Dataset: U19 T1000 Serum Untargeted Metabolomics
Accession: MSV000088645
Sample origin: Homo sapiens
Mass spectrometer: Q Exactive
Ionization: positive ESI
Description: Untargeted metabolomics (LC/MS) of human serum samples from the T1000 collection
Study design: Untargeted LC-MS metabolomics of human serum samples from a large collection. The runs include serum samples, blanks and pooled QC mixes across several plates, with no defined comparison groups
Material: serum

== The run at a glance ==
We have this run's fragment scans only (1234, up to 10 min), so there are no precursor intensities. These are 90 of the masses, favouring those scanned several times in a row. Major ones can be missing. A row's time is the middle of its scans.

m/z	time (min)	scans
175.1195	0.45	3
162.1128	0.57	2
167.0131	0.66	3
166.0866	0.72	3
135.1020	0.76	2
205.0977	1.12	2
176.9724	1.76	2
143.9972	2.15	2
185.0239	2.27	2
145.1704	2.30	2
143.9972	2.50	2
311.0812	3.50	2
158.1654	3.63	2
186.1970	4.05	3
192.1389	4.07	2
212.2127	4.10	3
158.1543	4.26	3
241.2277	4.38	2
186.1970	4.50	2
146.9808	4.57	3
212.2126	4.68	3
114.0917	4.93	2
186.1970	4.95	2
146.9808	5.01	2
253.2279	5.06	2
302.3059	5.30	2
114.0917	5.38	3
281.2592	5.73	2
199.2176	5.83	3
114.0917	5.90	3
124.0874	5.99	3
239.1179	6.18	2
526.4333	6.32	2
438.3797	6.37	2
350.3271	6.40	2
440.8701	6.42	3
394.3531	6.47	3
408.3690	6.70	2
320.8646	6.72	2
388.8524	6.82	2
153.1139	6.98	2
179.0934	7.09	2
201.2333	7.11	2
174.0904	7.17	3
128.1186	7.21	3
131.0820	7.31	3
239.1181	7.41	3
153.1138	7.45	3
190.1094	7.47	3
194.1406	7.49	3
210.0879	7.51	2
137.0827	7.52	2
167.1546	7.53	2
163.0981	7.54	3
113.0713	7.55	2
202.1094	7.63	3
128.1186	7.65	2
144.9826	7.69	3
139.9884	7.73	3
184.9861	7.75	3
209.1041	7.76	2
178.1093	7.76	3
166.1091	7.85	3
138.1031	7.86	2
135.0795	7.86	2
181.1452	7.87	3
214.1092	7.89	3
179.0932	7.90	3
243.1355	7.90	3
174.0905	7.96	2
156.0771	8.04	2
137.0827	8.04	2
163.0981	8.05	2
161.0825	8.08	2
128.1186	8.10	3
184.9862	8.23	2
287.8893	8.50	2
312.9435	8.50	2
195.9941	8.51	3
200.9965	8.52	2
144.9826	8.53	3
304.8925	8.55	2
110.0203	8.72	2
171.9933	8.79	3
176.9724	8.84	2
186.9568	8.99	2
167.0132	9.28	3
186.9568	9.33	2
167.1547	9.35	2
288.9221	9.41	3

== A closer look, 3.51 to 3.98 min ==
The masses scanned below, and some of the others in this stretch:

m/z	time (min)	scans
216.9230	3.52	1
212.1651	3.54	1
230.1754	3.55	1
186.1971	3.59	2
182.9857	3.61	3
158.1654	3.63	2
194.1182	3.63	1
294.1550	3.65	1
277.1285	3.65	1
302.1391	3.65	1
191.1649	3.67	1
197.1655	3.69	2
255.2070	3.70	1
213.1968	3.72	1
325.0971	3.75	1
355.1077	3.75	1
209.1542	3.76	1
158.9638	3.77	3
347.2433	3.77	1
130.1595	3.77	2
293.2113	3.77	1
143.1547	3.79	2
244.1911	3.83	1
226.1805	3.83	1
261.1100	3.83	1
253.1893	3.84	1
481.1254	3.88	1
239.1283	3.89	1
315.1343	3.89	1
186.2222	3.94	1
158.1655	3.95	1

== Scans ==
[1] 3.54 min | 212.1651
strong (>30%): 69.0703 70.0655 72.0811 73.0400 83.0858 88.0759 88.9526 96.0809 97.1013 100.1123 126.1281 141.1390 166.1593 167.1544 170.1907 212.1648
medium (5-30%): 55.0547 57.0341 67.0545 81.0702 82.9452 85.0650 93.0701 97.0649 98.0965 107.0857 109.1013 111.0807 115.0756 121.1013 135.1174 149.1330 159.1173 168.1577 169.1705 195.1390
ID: Composition C12H22NO2+; not identified further.
Fragment ions: 55.0547 C4H7+ | 57.0341 C3H5O+ | 67.0545 C5H7+ | 69.0703 C5H9+ | 70.0655 C4H8N+ | 72.0811 C4H10N+ | 81.0702 C6H9+ | 83.0858 C6H11+ | 85.0650 C5H9O+ | 88.0759 C4H10NO+ | 93.0701 C7H9+ | 96.0809 C6H10N+ | 97.0649 C6H9O+ | 97.1013 C7H13+ | 98.0965 C6H12N+ | 100.1123 C6H14N+ | 107.0857 C8H11+ | 109.1013 C8H13+ | 111.0807 C7H11O+ | 115.0756 C6H11O2+ | 121.1013 C9H13+ | 126.1281 C8H16N+ | 135.1174 C10H15+ | 149.1330 C11H17+ | 159.1173 C12H15+ | 166.1593 C11H20N+ | 195.1390 C12H19O2+ | 212.1648 C12H22NO2+ precursor

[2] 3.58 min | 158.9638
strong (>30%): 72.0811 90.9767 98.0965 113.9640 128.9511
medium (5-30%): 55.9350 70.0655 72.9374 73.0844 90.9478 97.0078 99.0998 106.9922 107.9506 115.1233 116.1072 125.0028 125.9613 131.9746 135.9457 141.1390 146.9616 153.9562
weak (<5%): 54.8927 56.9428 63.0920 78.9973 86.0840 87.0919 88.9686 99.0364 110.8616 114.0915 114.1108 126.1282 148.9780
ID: Formula: undetermined. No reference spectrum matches.

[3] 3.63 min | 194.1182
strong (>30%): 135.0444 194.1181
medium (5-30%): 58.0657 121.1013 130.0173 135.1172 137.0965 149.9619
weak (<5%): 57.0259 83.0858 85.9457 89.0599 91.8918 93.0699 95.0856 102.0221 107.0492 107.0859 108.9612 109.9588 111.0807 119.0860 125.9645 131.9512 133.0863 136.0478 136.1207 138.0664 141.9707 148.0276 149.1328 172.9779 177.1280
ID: C11H16NO2+; most likely C11H15NO2 as [M+H]+. No structure assigned.
Fragment ions: 58.0657 C3H8N+ | 83.0858 C6H11+ | 107.0492 C7H7O+ | 107.0859 C8H11+ | 111.0807 C7H11O+ | 121.1013 C9H13+ | 135.0444 C8H7O2+ | 135.1172 C10H15+ | 137.0965 C9H13O+ | 194.1181 C11H16NO2+ precursor

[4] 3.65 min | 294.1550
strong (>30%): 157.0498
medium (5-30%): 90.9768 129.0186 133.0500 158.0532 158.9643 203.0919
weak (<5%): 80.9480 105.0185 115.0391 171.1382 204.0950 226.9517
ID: [M+NH4]+ of C12H20O7, probably Triethyl citrate, CCOC(=O)CC(O)(CC(=O)OCC)C(=O)OCC.
Fragment ions: 129.0186 C5H5O4+ | 133.0500 C5H9O4+ | 157.0498 C7H9O4+ | 203.0919 C9H15O5+
Structure candidates for C12H20O7 [M+NH4]+, most likely first: 0.89 Triethyl citrate, CCOC(=O)CC(O)(CC(=O)OCC)C(=O)OCC | 0.11 something else

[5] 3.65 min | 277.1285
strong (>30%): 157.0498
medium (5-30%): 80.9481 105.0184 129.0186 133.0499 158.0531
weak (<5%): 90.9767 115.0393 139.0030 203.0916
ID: Elutes with scan 4, and the two masses fit one molecule, C12H20O7, as [M+NH4]+ there and [M+H]+ here. [M+H]+, C12H20O7, CCOC(=O)CC(O)(CC(=O)OCC)C(=O)OCC, Triethyl citrate [level 2].
Fragment ions: 105.0184 C3H5O4+ | 115.0393 C5H7O3+ | 129.0186 C5H5O4+ | 133.0499 C5H9O4+ | 157.0498 C7H9O4+ | 203.0916 C9H15O5+

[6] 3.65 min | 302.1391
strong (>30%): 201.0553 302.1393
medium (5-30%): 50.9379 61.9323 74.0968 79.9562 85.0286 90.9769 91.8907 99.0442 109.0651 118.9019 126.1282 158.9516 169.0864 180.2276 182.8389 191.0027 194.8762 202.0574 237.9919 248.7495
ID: C17H20NO4+; most likely C17H19NO4 as [M+H]+. No structure assigned.
Fragment ions: 74.0968 C4H12N+ | 85.0286 C4H5O2+ | 99.0442 C5H7O2+ | 109.0651 C7H9O+ | 169.0864 C9H13O3+ | 201.0553 C12H9O3+ | 302.1393 C17H20NO4+ precursor

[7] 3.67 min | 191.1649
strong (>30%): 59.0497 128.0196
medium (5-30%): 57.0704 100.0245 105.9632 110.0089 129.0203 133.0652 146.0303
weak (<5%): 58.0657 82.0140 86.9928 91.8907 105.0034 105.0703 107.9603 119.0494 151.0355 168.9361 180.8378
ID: C10H23O3+; most likely C10H22O3 as [M+H]+. No structure assigned. Some main peaks are unassigned, so the spectrum may be mixed.

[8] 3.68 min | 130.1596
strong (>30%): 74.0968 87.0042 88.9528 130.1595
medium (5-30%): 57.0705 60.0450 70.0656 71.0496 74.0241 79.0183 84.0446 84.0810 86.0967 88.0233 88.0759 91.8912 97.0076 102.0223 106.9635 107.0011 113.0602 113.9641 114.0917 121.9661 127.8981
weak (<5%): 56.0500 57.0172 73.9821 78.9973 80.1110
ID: Tentative composition C8H20N+. This scan alone may not settle the call.

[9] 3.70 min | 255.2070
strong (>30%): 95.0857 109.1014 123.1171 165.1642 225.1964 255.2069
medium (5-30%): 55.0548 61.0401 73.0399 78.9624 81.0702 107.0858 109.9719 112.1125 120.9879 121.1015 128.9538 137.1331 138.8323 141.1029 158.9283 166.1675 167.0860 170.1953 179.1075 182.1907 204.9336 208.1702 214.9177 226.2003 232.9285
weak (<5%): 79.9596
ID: Tentative composition C14H27N2O2+.
Fragment ions: 55.0548 C4H7+ | 73.0399 C2H5N2O+ | 81.0702 C6H9+ | 95.0857 C7H11+ | 107.0858 C8H11+ | 109.1014 C8H13+ | 112.1125 C7H14N+ | 121.1015 C9H13+ | 123.1171 C9H15+ | 137.1331 C10H17+ | 141.1029 C7H13N2O+ | 165.1642 C12H21+ | 182.1907 C12H24N+ | 208.1702 C13H22NO+ | 225.1964 C13H25N2O+ | 255.2069 C14H27N2O2+ precursor

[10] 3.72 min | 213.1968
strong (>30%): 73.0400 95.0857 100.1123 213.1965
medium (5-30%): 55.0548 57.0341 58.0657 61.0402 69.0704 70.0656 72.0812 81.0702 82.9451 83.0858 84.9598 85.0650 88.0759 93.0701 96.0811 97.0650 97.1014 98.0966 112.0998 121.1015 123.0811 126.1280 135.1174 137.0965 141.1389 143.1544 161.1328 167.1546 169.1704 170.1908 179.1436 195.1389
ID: C12H25N2O+; most likely C12H24N2O as [M+H]+. No structure assigned.
Fragment ions: 55.0548 C4H7+ | 57.0341 C3H5O+ | 58.0657 C3H8N+ | 69.0704 C5H9+ | 70.0656 C4H8N+ | 72.0812 C4H10N+ | 73.0400 C2H5N2O+ | 81.0702 C6H9+ | 83.0858 C6H11+ | 85.0650 C5H9O+ | 88.0759 C4H10NO+ | 93.0701 C7H9+ | 95.0857 C7H11+ | 96.0811 C6H10N+ | 97.0650 C6H9O+ | 97.1014 C7H13+ | 98.0966 C6H12N+ | 100.1123 C6H14N+ | 121.1015 C9H13+ | 126.1280 C8H16N+ | 135.1174 C10H15+ | 141.1389 C8H17N2+ | 143.1544 C8H19N2+ | 167.1546 C10H19N2+ | 169.1704 C10H21N2+ | 170.1908 C11H24N+ | 213.1965 C12H25N2O+ precursor

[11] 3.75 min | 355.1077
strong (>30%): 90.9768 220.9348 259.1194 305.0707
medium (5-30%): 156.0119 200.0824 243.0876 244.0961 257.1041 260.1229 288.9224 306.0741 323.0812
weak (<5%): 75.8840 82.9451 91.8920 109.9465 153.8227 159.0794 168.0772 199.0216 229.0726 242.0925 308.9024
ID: C14H19N4O5S+; most likely C14H18N4O5S as [M+H]+. No structure assigned. This scan alone may not settle the call.
Fragment ions: 156.0119 C6H6NO2S+ | 200.0824 C11H10N3O+ | 229.0726 C11H9N4O2+ | 243.0876 C12H11N4O2+ | 244.0961 C12H12N4O2+• | 257.1041 C13H13N4O2+ | 259.1194 C13H15N4O2+ | 305.0707 C13H13N4O3S+ | 323.0812 C13H15N4O4S+

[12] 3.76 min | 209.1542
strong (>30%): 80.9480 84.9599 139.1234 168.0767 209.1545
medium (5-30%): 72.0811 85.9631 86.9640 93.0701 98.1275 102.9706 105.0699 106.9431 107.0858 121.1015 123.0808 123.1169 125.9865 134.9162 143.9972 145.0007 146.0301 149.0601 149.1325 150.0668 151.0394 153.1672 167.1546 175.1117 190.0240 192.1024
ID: Tentative composition C13H21O2+. This scan alone may not settle the call. Some main peaks are unassigned, so the spectrum may be mixed.

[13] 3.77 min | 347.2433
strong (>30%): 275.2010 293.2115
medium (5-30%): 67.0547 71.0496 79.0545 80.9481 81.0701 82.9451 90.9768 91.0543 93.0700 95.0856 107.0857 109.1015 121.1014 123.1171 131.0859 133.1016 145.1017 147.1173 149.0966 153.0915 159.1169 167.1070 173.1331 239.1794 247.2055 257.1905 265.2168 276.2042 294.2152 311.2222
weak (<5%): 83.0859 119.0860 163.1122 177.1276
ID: C18H35O6+; most likely C18H34O6 as [M+H]+. No structure assigned.
Fragment ions: 67.0547 C5H7+ | 71.0496 C4H7O+ | 79.0545 C6H7+ | 81.0701 C6H9+ | 83.0859 C6H11+ | 91.0543 C7H7+ | 93.0700 C7H9+ | 95.0856 C7H11+ | 107.0857 C8H11+ | 109.1015 C8H13+ | 119.0860 C9H11+ | 121.1014 C9H13+ | 123.1171 C9H15+ | 131.0859 C10H11+ | 133.1016 C10H13+ | 145.1017 C11H13+ | 147.1173 C11H15+ | 149.0966 C10H13O+ | 153.0915 C9H13O2+ | 159.1169 C12H15+ | 163.1122 C11H15O+ | 167.1070 C10H15O2+ | 173.1331 C13H17+ | 177.1276 C12H17O+ | 247.2055 C17H27O+ | 257.1905 C18H25O+ | 265.2168 C17H29O2+ | 275.2010 C18H27O2+ | 293.2115 C18H29O3+ | 311.2222 C18H31O4+

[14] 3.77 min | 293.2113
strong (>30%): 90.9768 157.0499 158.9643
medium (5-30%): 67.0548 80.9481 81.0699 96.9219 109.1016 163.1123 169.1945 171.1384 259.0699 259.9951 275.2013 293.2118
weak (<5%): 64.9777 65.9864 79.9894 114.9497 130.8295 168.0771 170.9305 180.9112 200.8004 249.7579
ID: Fragments with one fitting formula: 171.1384 C10H19O2+, 163.1123 C11H15O+, 109.1016 C8H13+, 81.0699 C6H9+, 67.0548 C5H7+. Formula: undetermined. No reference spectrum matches.

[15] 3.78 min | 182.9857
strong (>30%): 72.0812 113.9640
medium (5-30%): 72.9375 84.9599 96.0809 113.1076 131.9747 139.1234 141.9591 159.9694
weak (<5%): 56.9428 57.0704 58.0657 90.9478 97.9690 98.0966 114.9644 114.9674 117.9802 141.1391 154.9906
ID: Reads as inorganic or metal-containing ion.

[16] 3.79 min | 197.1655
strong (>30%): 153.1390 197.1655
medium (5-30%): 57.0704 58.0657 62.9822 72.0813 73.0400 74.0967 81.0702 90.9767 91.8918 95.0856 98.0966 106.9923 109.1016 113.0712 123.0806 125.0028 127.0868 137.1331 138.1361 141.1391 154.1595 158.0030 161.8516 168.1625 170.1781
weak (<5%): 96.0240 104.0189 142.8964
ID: Tentative composition C11H21N2O+.
Fragment ions: 57.0704 C4H9+ | 58.0657 C3H8N+ | 72.0813 C4H10N+ | 73.0400 C2H5N2O+ | 74.0967 C4H12N+ | 81.0702 C6H9+ | 95.0856 C7H11+ | 98.0966 C6H12N+ | 109.1016 C8H13+ | 113.0712 C5H9N2O+ | 123.0806 C8H11O+ | 127.0868 C6H11N2O+ | 137.1331 C10H17+ | 141.1391 C8H17N2+ | 153.1390 C9H17N2+ | 154.1595 C10H20N+ | 197.1655 C11H21N2O+ precursor
Structure candidates for C11H20N2O [M+H]+, most likely first: 0.10 CC(C)=CCCC(C)=CCNC(N)=O (in silico) | 0.90 something else

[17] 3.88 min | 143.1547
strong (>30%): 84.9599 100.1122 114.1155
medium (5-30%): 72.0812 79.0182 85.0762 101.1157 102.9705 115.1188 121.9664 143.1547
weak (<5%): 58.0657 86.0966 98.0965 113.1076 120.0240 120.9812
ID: C8H19N2+; most likely C8H18N2 as [M+H]+. No structure assigned.
Fragment ions: 72.0812 C4H10N+ | 85.0762 C4H9N2+ | 100.1122 C6H14N+ | 143.1547 C8H19N2+ precursor

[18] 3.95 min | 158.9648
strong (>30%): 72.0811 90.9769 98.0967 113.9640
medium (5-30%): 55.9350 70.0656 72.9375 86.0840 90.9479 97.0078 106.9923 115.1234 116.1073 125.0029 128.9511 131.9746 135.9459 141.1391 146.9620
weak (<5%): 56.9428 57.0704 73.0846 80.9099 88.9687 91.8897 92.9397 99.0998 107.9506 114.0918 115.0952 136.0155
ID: Reads as salt cluster ion. This scan alone may not settle the call.

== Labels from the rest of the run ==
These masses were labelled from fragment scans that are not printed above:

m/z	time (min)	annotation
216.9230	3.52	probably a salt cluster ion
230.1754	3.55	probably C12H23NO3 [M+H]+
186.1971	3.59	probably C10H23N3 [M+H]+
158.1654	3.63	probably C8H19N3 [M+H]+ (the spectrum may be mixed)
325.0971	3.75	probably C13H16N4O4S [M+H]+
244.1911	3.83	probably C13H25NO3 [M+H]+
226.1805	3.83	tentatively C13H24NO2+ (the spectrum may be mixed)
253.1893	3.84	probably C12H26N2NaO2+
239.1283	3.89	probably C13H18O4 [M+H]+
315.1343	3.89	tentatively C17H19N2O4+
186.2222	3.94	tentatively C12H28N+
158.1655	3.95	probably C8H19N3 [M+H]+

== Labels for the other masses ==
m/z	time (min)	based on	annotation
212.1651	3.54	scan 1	C12H22NO2+
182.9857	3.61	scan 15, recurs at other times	probably an inorganic or metal-containing ion (perhaps background, or a peak's tail)
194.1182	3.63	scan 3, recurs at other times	probably C11H15NO2 [M+H]+ (perhaps background, or a peak's tail)
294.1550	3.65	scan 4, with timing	probably [M+NH4]+ of the molecule that gives 277.1285 (putatively Triethyl citrate), usually a lab contaminant
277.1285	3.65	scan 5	putatively Triethyl citrate, C12H20O7 [M+H]+, usually a lab contaminant
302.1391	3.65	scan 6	probably C17H19NO4 [M+H]+
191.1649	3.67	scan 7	probably C10H22O3 [M+H]+ (the spectrum may be mixed)
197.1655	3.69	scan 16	tentatively C11H21N2O+
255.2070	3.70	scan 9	tentatively C14H27N2O2+
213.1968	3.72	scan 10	probably C12H24N2O [M+H]+
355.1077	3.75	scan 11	probably C14H18N4O5S [M+H]+
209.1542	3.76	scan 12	tentatively C13H21O2+ (the spectrum may be mixed)
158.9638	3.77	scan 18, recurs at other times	probably a salt cluster ion (perhaps background, or a peak's tail)
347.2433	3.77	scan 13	probably C18H34O6 [M+H]+
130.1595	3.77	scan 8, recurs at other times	tentatively C8H20N+ (perhaps background, or a peak's tail)
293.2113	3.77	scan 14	unassigned
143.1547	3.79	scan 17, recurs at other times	probably C8H18N2 [M+H]+ (perhaps background, or a peak's tail)
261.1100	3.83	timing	probably [M+Na]+ of the molecule that gives 239.1283 (C13H18O4)
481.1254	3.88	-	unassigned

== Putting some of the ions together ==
- At 3.65 min, 2 masses probably come from one molecule, putatively Triethyl citrate (C12H20O7), usually a lab contaminant: 277.1285 [M+H]+ and 294.1550 [M+NH4]+.
- At 3.89 min, 2 masses probably come from one molecule, C13H18O4: 239.1283 [M+H]+ and 261.1100 [M+Na]+.